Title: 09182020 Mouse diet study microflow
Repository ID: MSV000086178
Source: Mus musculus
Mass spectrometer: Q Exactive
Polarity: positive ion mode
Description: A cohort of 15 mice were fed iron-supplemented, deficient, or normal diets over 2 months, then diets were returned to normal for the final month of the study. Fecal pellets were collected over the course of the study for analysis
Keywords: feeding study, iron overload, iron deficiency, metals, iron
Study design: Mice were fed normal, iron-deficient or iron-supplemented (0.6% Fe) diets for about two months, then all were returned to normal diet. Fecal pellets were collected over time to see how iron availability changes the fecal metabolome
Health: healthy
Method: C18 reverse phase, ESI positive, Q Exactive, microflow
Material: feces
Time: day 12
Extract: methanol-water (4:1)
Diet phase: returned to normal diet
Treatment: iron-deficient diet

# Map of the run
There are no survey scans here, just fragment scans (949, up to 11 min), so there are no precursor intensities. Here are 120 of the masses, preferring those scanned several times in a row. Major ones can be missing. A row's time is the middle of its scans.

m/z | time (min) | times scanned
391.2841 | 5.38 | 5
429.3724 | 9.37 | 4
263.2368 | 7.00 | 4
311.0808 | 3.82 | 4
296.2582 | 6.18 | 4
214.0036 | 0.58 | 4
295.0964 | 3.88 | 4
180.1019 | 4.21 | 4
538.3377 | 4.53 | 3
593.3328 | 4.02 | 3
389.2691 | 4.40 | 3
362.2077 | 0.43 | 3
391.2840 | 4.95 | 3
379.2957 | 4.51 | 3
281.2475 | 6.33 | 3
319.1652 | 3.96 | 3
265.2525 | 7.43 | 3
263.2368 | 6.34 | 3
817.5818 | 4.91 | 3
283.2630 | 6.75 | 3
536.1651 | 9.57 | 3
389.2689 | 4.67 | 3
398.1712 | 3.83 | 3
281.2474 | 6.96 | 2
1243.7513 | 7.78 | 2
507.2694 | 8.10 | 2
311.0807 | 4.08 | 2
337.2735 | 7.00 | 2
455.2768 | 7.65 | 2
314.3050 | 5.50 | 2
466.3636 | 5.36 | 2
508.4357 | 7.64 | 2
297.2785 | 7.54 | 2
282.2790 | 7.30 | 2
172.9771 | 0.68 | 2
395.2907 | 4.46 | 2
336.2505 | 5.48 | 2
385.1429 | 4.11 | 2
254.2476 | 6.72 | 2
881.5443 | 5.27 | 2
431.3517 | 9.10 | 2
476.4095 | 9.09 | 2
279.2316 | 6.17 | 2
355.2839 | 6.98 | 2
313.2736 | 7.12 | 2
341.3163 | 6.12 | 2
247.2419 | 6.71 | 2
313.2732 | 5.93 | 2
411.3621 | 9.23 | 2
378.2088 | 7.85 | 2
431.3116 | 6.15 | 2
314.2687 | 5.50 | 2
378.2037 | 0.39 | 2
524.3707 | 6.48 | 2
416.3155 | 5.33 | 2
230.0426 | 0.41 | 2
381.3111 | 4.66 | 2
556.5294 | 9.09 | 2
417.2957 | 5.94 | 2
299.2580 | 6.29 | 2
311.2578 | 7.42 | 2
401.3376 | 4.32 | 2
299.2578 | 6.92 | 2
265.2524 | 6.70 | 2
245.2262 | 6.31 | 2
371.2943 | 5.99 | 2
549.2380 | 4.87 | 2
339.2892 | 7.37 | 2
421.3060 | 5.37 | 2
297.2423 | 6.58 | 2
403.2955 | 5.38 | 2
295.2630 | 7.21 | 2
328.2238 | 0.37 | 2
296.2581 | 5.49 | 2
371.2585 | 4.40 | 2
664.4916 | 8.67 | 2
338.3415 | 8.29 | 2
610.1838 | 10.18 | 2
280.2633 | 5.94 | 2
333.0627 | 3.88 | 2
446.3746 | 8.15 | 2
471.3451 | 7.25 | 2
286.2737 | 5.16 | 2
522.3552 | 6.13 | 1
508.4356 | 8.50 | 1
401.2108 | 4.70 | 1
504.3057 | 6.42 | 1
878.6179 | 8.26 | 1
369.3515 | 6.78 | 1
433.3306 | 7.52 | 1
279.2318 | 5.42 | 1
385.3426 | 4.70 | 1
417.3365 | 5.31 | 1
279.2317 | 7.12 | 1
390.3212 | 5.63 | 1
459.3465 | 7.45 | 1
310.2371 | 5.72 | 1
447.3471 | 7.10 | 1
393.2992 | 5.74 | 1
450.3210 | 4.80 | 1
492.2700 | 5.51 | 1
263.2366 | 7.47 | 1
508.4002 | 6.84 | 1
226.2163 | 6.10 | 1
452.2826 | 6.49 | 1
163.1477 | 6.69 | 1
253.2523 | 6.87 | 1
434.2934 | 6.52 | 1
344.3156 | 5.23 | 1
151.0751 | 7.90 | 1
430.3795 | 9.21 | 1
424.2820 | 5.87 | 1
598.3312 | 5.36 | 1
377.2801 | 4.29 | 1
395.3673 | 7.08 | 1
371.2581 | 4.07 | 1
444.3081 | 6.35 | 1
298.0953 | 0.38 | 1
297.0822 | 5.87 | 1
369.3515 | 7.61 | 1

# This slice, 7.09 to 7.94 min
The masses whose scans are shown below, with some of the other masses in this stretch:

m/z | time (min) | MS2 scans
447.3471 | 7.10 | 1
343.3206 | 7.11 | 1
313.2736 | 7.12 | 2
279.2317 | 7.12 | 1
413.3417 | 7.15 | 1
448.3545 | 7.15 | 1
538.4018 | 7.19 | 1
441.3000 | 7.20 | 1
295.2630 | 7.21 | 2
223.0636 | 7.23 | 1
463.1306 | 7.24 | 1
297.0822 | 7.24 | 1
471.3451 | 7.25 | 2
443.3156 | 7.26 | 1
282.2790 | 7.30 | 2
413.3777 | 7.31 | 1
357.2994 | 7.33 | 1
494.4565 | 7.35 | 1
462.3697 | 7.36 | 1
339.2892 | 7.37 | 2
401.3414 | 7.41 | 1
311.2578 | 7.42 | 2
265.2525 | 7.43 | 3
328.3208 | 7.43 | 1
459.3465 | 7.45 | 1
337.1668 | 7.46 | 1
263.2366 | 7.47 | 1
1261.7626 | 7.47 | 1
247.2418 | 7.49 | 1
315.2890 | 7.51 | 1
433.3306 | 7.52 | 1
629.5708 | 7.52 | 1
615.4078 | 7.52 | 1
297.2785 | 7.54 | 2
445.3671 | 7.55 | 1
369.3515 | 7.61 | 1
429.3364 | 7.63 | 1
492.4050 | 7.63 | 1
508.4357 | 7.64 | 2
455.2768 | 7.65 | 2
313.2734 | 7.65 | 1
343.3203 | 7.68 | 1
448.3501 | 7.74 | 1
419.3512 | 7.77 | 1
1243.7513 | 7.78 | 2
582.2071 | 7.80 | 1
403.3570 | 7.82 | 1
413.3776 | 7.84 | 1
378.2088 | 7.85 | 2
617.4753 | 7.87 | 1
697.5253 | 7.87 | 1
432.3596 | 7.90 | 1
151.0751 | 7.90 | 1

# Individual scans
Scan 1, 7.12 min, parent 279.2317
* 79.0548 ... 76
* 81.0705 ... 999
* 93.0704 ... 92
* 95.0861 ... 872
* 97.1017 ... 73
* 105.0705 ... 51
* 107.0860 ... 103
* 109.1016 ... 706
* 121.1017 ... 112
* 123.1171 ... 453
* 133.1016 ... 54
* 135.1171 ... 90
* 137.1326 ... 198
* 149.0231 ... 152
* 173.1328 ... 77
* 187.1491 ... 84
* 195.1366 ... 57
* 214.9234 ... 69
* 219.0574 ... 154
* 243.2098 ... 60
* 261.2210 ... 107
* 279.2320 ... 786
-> Probably FA 18:3, C18H30O2, as [M+H]+. Confidence 0.82.
Fragment ions:
- m/z 79.0548 C6H7+
- m/z 81.0705 C6H9+
- m/z 93.0704 C7H9+
- m/z 95.0861 C7H11+
- m/z 97.1017 C7H13+
- m/z 105.0705 C8H9+
- m/z 107.0860 C8H11+
- m/z 109.1016 C8H13+
- m/z 123.1171 C9H15+
- m/z 133.1016 C10H13+
- m/z 135.1171 C10H15+
- m/z 137.1326 C10H17+
- m/z 261.2210 C18H29O+ (loss of H2O)
- m/z 279.2320 C18H31O2+ (precursor)

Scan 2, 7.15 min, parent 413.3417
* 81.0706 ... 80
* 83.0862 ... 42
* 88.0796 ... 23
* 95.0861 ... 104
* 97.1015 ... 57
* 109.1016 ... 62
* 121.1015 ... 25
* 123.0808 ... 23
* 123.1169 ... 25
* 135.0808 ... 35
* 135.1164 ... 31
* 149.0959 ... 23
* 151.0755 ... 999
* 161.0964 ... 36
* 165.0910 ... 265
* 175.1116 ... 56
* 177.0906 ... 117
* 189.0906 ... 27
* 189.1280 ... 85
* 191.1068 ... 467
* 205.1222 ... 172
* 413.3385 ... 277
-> Tentatively CC(C)=CCCC(C)CCCC(C)=CCCC1(C)CCc2cc(O)c(C)c(C)c2O1 or a related isomer (C28H44O2, [M+H]+). Confidence 0.52. Class: Prenol lipids.
Chance of each structure for C28H44O2 [M+H]+:
- 37% CC(C)=CCCC(C)CCCC(C)=CCCC1(C)CCc2cc(O)c(C)c(C)c2O1
- 20% CC(=CCCC1(C)CCc2c(C)c(O)cc(C)c2O1)CCC=C(C)CCCC(C)C
- 3% C=CC(C(C)CCC=C(C)CCCC(C)C)C1(C)CCc2c(C)c(O)cc(C)c2O1
- 40% not listed
Fragment ions:
- m/z 81.0706 C6H9+
- m/z 83.0862 C6H11+
- m/z 95.0861 C7H11+
- m/z 97.1015 C7H13+
- m/z 109.1016 C8H13+
- m/z 151.0755 C9H11O2+
- m/z 165.0910 C10H13O2+
- m/z 175.1116 C12H15O+
- m/z 177.0906 C11H13O2+
- m/z 189.1280 C13H17O+
- m/z 191.1068 C12H15O2+
- m/z 205.1222 C13H17O2+
- m/z 413.3385 C28H45O2+ (precursor)

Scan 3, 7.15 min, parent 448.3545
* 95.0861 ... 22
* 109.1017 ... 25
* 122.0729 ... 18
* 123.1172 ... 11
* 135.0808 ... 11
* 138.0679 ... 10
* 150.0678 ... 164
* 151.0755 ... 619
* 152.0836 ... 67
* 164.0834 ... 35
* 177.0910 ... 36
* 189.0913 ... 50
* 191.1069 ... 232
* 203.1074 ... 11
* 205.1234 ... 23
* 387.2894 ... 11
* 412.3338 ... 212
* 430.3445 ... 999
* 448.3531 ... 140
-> Neutral losses: H2O to 430.3445, 2 H2O to 412.3338. Candidate ion formulas, none certain: C26H46N3O3+ 0.55. Top candidate: [M+H]+ of C26H45N3O3. Under C26H46N3O3+: peaks explained: 430.3445 C26H44N3O2+, 412.3338 C26H42N3O+, 191.1069 C12H15O2+, 189.0913 C12H13O2+, 151.0755 C9H11O2+.

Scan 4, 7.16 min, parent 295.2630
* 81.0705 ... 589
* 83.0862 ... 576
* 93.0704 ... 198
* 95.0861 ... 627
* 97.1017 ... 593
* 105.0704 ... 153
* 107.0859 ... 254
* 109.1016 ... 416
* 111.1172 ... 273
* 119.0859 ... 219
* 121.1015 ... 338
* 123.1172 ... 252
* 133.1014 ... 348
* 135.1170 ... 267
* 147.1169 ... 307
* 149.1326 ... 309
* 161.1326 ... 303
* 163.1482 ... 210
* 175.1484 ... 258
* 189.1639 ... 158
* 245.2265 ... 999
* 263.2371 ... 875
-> Likely formula C19H34O2 ([M+H]+, ion C19H35O2+). Confidence 0.83. Class: Fatty Acyls.
Fragment ions:
- m/z 81.0705 C6H9+
- m/z 83.0862 C6H11+
- m/z 93.0704 C7H9+
- m/z 95.0861 C7H11+
- m/z 97.1017 C7H13+
- m/z 105.0704 C8H9+
- m/z 107.0859 C8H11+
- m/z 109.1016 C8H13+
- m/z 111.1172 C8H15+
- m/z 119.0859 C9H11+
- m/z 123.1172 C9H15+
- m/z 133.1014 C10H13+
- m/z 135.1170 C10H15+
- m/z 147.1169 C11H15+
- m/z 149.1326 C11H17+
- m/z 161.1326 C12H17+
- m/z 163.1482 C12H19+
- m/z 245.2265 C18H29+
- m/z 263.2371 C18H31O+ (loss of CH4O)

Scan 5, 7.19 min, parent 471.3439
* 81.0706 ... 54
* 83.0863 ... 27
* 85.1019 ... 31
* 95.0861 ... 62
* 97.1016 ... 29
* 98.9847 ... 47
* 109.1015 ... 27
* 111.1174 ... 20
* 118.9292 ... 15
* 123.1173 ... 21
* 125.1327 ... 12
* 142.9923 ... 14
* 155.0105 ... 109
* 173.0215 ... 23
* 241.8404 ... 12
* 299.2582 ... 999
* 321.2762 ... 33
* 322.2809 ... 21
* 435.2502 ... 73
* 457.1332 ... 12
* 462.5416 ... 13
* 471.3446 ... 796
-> By mass alone: 95.0861 C7H11+. Candidate ion formulas, none certain: C28H48NaO4+ 0.12.

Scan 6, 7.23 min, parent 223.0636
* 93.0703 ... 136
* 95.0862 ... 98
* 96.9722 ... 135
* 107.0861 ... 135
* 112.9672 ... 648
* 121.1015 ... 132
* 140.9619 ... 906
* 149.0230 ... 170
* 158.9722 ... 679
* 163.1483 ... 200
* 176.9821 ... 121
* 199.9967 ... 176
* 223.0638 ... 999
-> By mass alone: 107.0861 C8H11+, 95.0862 C7H11+, 93.0703 C7H9+.

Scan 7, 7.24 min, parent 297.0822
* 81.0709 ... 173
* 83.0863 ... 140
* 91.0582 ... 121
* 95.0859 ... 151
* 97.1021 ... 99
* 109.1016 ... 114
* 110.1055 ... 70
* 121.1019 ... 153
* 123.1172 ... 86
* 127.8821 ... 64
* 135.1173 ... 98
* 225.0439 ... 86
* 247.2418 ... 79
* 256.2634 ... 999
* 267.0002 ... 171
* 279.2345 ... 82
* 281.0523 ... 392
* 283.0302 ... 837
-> Reads as metal adduct ion. Confidence 0.59.

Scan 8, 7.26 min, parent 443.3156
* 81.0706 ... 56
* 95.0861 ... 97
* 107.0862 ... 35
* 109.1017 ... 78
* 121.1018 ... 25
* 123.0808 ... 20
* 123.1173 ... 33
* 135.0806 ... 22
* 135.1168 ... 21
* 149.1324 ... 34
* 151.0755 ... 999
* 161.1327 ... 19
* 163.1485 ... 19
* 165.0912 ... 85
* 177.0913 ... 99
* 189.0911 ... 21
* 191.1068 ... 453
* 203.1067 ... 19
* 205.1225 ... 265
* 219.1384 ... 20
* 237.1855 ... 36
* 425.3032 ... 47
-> Tentatively CC(=CCCC1(C)CCc2c(C)c(O)cc(C)c2O1)CCC=C(C)CCCC(C)C(=O)O or a related isomer (C28H42O4, [M+H]+). Confidence 0.52. Class: Prenol lipids.
Chance of each structure for C28H42O4 [M+H]+:
- 8% CC(=CCCC1(C)CCc2c(C)c(O)cc(C)c2O1)CCC=C(C)CCCC(C)C(=O)O
- 8% COc1cc(C)c2c(c1)CCC(C)(CCC=C(C)CCC=C(C)CCCC(C)C(=O)O)O2
- 7% CC(=CCCC1(C)CCc2cc(O)c(C)c(C)c2O1)CCC=C(C)CCCC(C)C(=O)O (in silico)
- 4% COC(=O)C(C)CCCC(C)=CCCC(C)=CCCC1(C)CCc2cc(O)cc(C)c2O1
- 73% not listed
Fragment ions:
- m/z 81.0706 C6H9+
- m/z 95.0861 C7H11+
- m/z 109.1017 C8H13+
- m/z 151.0755 C9H11O2+
- m/z 165.0912 C10H13O2+
- m/z 177.0913 C11H13O2+
- m/z 191.1068 C12H15O2+
- m/z 205.1225 C13H17O2+

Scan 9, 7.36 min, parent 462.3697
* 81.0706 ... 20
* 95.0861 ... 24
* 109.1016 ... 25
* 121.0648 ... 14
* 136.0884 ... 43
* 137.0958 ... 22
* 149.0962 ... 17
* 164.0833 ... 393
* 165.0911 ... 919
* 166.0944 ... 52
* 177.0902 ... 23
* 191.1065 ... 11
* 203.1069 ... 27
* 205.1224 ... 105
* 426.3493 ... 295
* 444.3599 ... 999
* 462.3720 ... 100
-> Neutral losses: H2O to 444.3599, 2 H2O to 426.3493. Candidate ion formulas, none certain: C25H53NO4P+ 0.53; C27H48N3O3+ 0.44. Top candidate: [M+H]+ of C25H52NO4P.

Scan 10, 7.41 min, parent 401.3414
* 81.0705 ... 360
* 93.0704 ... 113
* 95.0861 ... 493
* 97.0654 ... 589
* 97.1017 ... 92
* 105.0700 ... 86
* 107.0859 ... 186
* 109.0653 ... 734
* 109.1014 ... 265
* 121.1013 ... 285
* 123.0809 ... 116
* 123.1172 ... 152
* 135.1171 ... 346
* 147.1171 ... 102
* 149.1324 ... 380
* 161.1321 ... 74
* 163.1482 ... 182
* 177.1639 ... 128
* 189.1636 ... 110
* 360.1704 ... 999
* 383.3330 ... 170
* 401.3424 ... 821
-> Likely formula C27H44O2 ([M+H]+, ion C27H45O2+). Confidence 0.89. Class: Steroids and steroid derivatives.
Chance of each structure for C27H44O2 [M+H]+:
- 7% CC(C)CC(O)CC(C)C1CCC2C3CCC4=CC(=O)CCC4(C)C3CCC12C
- 6% 3-oxocholest-4-en-26-ol, CC(CO)CCCC(C)C1CCC2C3CCC4=CC(=O)CCC4(C)C3CCC12C
- 5% CC(C)C(=O)CCC(C)C1CCC2C3CCC4=C(O)CCCC4(C)C3CCC12C
- 82% not listed
Fragment ions:
- m/z 81.0705 C6H9+
- m/z 93.0704 C7H9+
- m/z 95.0861 C7H11+
- m/z 97.0654 C6H9O+
- m/z 97.1017 C7H13+
- m/z 105.0700 C8H9+
- m/z 107.0859 C8H11+
- m/z 109.0653 C7H9O+
- m/z 109.1014 C8H13+
- m/z 123.0809 C8H11O+
- m/z 123.1172 C9H15+
- m/z 135.1171 C10H15+
- m/z 147.1171 C11H15+
- m/z 149.1324 C11H17+
- m/z 161.1321 C12H17+
- m/z 163.1482 C12H19+
- m/z 177.1639 C13H21+
- m/z 189.1636 C14H21+
- m/z 401.3424 C27H45O2+ (precursor)

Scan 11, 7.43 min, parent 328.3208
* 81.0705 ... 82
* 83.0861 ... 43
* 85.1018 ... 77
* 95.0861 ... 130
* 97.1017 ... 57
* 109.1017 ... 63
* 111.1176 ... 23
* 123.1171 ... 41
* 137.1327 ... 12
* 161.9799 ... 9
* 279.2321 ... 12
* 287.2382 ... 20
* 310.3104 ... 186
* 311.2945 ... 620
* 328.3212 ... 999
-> Likely NAE 18:0, CCCCCCCCCCCCCCCCCC(=O)NCCO or a close isomer (C20H41NO2, [M+H]+). Confidence 0.82. Class: Organonitrogen compounds.
Fragment ions:
- m/z 81.0705 C6H9+
- m/z 83.0861 C6H11+
- m/z 85.1018 C6H13+
- m/z 95.0861 C7H11+
- m/z 97.1017 C7H13+
- m/z 109.1017 C8H13+
- m/z 123.1171 C9H15+
- m/z 310.3104 C20H40NO+ (loss of H2O)
- m/z 311.2945 C20H39O2+ (loss of NH3)
- m/z 328.3212 C20H42NO2+ (precursor)

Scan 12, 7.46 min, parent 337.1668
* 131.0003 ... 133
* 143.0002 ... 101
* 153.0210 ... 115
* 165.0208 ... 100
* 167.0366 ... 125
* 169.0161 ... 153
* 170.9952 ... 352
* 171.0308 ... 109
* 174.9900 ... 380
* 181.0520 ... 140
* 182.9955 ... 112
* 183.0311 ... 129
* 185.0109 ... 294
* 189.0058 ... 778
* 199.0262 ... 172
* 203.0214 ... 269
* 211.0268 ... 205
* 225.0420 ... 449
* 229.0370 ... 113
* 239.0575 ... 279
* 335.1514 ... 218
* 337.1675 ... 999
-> Reads as metal adduct ion. Confidence 0.88.

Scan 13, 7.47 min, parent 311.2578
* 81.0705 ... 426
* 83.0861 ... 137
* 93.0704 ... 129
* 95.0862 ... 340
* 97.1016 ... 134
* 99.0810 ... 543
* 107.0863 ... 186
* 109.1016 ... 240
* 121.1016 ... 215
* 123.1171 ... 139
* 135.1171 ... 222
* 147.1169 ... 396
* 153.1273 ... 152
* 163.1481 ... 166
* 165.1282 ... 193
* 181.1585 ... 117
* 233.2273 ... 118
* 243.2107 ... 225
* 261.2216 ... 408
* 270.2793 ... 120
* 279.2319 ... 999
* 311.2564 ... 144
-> Tentatively the lipid FA 18:2;O methyl ester (C19H34O3, [M+H]+). Confidence 0.53.
Fragment ions:
- m/z 81.0705 C6H9+
- m/z 83.0861 C6H11+
- m/z 93.0704 C7H9+
- m/z 95.0862 C7H11+
- m/z 97.1016 C7H13+
- m/z 99.0810 C6H11O+
- m/z 107.0863 C8H11+
- m/z 109.1016 C8H13+
- m/z 123.1171 C9H15+
- m/z 135.1171 C10H15+
- m/z 147.1169 C11H15+
- m/z 153.1273 C10H17O+
- m/z 163.1481 C12H19+
- m/z 165.1282 C11H17O+
- m/z 181.1585 C12H21O+
- m/z 233.2273 C17H29+ (loss of C2H6O3)
- m/z 243.2107 C18H27+
- m/z 261.2216 C18H29O+
- m/z 279.2319 C18H31O2+ (loss of CH4O)
- m/z 311.2564 C19H35O3+ (precursor)

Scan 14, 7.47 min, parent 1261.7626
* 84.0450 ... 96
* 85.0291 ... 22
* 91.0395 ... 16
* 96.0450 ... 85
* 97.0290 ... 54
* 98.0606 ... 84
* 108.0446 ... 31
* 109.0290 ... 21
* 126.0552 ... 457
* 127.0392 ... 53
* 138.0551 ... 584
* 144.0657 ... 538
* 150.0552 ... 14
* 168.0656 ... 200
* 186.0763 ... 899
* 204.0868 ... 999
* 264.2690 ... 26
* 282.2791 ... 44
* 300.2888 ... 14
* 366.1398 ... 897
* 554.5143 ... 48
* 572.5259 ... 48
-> By mass alone: 168.0656 C8H10NO3+, 144.0657 C6H10NO3+, 138.0551 C7H8NO2+, 127.0392 C6H7O3+, 126.0552 C6H8NO2+, 98.0606 C5H8NO+, 97.0290 C5H5O2+, 96.0450 C5H6NO+, 84.0450 C4H6NO+.

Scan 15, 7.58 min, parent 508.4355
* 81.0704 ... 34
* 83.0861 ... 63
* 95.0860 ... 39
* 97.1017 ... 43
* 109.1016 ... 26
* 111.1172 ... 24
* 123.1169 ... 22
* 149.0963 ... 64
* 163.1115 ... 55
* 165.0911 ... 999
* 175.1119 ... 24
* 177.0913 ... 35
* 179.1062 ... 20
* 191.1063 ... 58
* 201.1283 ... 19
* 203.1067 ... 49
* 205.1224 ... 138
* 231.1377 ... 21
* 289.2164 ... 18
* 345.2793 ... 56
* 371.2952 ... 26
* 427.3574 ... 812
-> Likely formula C31H54O4 ([M+NH4]+, ion C31H58NO4+). Confidence 0.86. Class: Prenol lipids.
Fragment ions:
- m/z 83.0861 C6H11+
- m/z 97.1017 C7H13+
- m/z 149.0963 C10H13O+
- m/z 163.1115 C11H15O+
- m/z 165.0911 C10H13O2+
- m/z 191.1063 C12H15O2+
- m/z 203.1067 C13H15O2+
- m/z 205.1224 C13H17O2+
- m/z 427.3574 C29H47O2+

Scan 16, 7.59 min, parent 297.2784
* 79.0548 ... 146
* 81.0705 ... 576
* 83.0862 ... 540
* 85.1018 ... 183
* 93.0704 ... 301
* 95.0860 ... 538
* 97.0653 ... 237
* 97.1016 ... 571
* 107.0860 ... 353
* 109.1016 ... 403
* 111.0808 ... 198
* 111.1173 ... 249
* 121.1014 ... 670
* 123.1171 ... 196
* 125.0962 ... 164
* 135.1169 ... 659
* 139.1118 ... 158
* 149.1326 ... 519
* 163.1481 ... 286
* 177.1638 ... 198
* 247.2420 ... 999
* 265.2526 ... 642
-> Likely formula C19H36O2 ([M+H]+, ion C19H37O2+). Confidence 0.84. Class: Fatty Acyls.
Fragment ions:
- m/z 79.0548 C6H7+
- m/z 81.0705 C6H9+
- m/z 83.0862 C6H11+
- m/z 85.1018 C6H13+
- m/z 93.0704 C7H9+
- m/z 95.0860 C7H11+
- m/z 97.0653 C6H9O+
- m/z 97.1016 C7H13+
- m/z 107.0860 C8H11+
- m/z 109.1016 C8H13+
- m/z 111.0808 C7H11O+
- m/z 111.1173 C8H15+
- m/z 123.1171 C9H15+
- m/z 125.0962 C8H13O+
- m/z 135.1169 C10H15+
- m/z 139.1118 C9H15O+
- m/z 149.1326 C11H17+
- m/z 163.1481 C12H19+
- m/z 247.2420 C18H31+
- m/z 265.2526 C18H33O+ (loss of CH4O)

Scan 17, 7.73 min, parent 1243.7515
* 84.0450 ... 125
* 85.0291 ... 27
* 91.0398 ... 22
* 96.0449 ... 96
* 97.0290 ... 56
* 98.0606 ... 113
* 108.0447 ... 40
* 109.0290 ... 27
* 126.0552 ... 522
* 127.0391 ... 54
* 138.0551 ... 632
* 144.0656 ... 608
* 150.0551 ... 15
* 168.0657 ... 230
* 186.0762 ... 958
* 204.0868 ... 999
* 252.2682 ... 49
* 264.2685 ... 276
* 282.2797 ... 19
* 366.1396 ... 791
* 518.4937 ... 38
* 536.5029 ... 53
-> Tentatively iGb4Cer t18:0/16:1, CCCCCCC=CCCCCCCCC(=O)NC(COC1OC(CO)C(OC2OC(CO)C(O)C(OC3OC(CO)C(O)C(OC4OC(CO)C(O)C(O)C4NC(C)=O)C3O)C2O)C(O)C1O)C(O)C(O)CCCCCCCCCCCCCC or a related isomer (C60H110N2O24, [M+H]+). Confidence 0.52. Class: Sphingolipids.
Fragment ions:
- m/z 84.0450 C4H6NO+
- m/z 96.0449 C5H6NO+
- m/z 97.0290 C5H5O2+
- m/z 98.0606 C5H8NO+
- m/z 126.0552 C6H8NO2+
- m/z 127.0391 C6H7O3+
- m/z 138.0551 C7H8NO2+
- m/z 144.0656 C6H10NO3+
- m/z 168.0657 C8H10NO3+
- m/z 186.0762 C8H12NO4+
- m/z 204.0868 C8H14NO5+
- m/z 252.2682 C17H34N+
- m/z 264.2685 C18H34N+
- m/z 366.1396 C14H24NO10+

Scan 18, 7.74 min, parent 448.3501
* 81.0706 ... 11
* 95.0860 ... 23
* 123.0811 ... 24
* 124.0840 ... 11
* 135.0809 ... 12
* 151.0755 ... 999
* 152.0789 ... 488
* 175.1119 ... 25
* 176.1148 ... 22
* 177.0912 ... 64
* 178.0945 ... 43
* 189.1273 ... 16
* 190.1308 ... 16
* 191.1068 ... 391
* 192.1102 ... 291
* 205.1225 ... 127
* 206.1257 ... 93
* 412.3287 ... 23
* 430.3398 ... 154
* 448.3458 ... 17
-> Likely formula C28H46O4 ([M+H]+, ion C28H47O4+). The selected precursor is its M+1 isotope peak. Confidence 0.78.

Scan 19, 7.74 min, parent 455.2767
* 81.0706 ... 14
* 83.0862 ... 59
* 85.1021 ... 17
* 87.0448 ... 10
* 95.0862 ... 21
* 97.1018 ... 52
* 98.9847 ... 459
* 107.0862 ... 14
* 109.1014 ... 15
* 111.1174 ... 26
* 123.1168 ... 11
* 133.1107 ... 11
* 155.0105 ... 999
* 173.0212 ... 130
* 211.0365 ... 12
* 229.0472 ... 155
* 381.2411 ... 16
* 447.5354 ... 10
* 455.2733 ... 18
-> Tentatively the lipid LPG O-15:1 (C21H43O8P, [M+H]+). Confidence 0.50.
Fragment ions:
- m/z 83.0862 C6H11+
- m/z 97.1018 C7H13+
- m/z 98.9847 H4O4P+
- m/z 155.0105 C3H8O5P+
- m/z 173.0212 C3H10O6P+
- m/z 229.0472 C6H14O7P+
- m/z 455.2733 C21H44O8P+ (precursor)

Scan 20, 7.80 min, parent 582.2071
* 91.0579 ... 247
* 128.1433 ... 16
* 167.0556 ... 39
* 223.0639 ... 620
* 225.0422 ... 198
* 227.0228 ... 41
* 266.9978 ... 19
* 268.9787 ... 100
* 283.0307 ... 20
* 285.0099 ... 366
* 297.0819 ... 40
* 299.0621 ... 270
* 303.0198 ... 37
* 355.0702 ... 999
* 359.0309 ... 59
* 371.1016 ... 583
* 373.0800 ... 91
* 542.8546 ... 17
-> Reads as siloxane background ion. Confidence 0.95.

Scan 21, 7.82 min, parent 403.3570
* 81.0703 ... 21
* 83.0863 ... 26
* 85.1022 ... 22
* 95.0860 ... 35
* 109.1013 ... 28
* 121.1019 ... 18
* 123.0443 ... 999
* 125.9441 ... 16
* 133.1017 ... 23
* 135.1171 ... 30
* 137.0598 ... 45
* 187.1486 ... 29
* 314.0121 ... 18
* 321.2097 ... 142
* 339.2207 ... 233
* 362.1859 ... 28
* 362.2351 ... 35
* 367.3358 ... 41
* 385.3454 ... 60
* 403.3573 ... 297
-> Ion formula probably C27H47O2+. This ion alone may not settle the call. Confidence 0.83.
Fragment ions:
- m/z 123.0443 C7H7O2+
- m/z 137.0598 C8H9O2+
- m/z 367.3358 C27H43+ (loss of 2 H2O)
- m/z 403.3573 C27H47O2+ (precursor)

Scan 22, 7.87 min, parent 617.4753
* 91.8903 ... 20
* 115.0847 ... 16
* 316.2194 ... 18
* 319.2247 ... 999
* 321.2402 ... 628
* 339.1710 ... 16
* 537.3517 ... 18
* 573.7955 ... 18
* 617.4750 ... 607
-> Ion formula probably C36H66NaO6+.
Fragment ions:
- m/z 319.2247 C18H32NaO3+
- m/z 321.2402 C18H34NaO3+
- m/z 617.4750 C36H66NaO6+ (precursor)

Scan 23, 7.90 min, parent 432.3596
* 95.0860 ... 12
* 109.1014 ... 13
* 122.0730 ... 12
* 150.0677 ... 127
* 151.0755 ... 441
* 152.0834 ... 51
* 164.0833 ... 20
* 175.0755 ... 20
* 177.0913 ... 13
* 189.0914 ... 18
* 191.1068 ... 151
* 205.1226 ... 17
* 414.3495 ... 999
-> Neutral losses: H2O to 414.3495. Candidate ion formulas, none certain: C26H46N3O2+ 0.57. Top candidate: [M+H]+ of C26H45N3O2. Under C26H46N3O2+: peaks explained: 414.3495 C26H44N3O+, 191.1068 C12H15O2+, 151.0755 C9H11O2+.

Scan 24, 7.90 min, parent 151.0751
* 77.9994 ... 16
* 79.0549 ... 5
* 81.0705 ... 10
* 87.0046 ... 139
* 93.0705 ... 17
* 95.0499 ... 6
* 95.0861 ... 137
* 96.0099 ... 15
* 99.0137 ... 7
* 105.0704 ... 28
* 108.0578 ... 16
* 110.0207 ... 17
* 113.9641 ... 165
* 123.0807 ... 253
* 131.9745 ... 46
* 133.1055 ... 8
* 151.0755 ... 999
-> Ion formula C9H11O2+; adduct and structure open. A better scan would help confirm this. Confidence 0.98.
Fragment ions:
- m/z 93.0705 C7H9+ (loss of C2H2O2)
- m/z 95.0861 C7H11+ (loss of C2O2)
- m/z 105.0704 C8H9+ (loss of CH2O2)
- m/z 123.0807 C8H11O+ (loss of CO)
- m/z 151.0755 C9H11O2+ (precursor)

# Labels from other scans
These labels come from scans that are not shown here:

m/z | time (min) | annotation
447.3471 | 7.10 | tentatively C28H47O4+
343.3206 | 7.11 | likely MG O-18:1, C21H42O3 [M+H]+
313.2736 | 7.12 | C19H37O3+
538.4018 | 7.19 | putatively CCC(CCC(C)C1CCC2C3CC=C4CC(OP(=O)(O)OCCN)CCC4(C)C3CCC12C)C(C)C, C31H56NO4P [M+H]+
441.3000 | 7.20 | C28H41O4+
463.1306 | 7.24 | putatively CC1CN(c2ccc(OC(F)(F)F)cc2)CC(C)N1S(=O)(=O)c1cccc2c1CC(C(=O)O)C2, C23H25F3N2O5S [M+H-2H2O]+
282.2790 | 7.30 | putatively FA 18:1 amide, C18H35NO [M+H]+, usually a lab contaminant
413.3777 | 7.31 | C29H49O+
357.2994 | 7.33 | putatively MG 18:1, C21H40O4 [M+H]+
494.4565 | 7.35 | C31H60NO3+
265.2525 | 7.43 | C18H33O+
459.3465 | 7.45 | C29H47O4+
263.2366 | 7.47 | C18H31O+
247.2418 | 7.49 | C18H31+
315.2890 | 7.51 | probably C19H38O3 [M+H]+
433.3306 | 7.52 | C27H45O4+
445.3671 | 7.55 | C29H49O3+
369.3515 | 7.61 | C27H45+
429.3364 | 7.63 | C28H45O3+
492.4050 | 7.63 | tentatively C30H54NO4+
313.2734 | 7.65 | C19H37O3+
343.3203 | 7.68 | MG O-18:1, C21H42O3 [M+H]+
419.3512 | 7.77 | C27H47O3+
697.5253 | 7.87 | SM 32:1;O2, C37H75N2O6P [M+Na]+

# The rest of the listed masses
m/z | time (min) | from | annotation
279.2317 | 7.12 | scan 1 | likely FA 18:3, C18H30O2 [M+H]+
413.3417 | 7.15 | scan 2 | tentatively CC(C)=CCCC(C)CCCC(C)=CCCC1(C)CCc2cc(O)c(C)c(C)c2O1 or an isomer, C28H44O2 [M+H]+
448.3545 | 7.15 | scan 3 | unknown
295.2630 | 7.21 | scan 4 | probably C19H34O2 [M+H]+
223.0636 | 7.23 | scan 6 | unknown
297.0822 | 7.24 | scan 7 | probably a metal adduct ion
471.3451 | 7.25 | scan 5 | unknown
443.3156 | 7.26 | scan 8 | tentatively CC(=CCCC1(C)CCc2c(C)c(O)cc(C)c2O1)CCC=C(C)CCCC(C)C(=O)O or an isomer, C28H42O4 [M+H]+
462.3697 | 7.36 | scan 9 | unknown
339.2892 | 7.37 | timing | probably [M+H-H2O]+ of the molecule that gives 357.2994 (putatively MG 18:1)
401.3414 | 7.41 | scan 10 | probably C27H44O2 [M+H]+
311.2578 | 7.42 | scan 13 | tentatively FA 18:2;O methyl ester, C19H34O3 [M+H]+
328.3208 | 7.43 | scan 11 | likely NAE 18:0 or an isomer, C20H41NO2 [M+H]+
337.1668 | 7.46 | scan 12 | probably a metal adduct ion
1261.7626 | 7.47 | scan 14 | unknown
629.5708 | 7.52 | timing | probably [2M+H]+ of the molecule that gives 315.2890 (C19H38O3)
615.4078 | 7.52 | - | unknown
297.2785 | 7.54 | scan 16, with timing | probably [M+H-H2O]+ of the molecule that gives 315.2890 (C19H38O3)
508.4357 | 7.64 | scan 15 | probably C31H54O4 [M+NH4]+
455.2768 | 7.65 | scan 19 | tentatively LPG O-15:1, C21H43O8P [M+H]+
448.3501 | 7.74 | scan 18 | perhaps an isotope peak of C28H47O4+
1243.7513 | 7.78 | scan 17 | tentatively iGb4Cer t18:0/16:1 or an isomer, C60H110N2O24 [M+H]+
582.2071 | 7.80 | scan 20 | probably a siloxane background ion
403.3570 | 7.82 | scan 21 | tentatively C27H47O2+
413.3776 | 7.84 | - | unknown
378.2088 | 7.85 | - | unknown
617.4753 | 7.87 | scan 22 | tentatively C36H66NaO6+
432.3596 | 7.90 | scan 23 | unknown
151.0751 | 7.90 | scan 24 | probably C9H11O2+

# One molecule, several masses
- At 7.33 min, 2 masses probably come from one molecule, putatively MG 18:1 (C21H40O4): 357.2994 [M+H]+ and 339.2892 [M+H-H2O]+.
- At 7.51 min, 3 masses probably come from one molecule, C19H38O3: 315.2890 [M+H]+, 297.2785 [M+H-H2O]+ and 629.5708 [2M+H]+.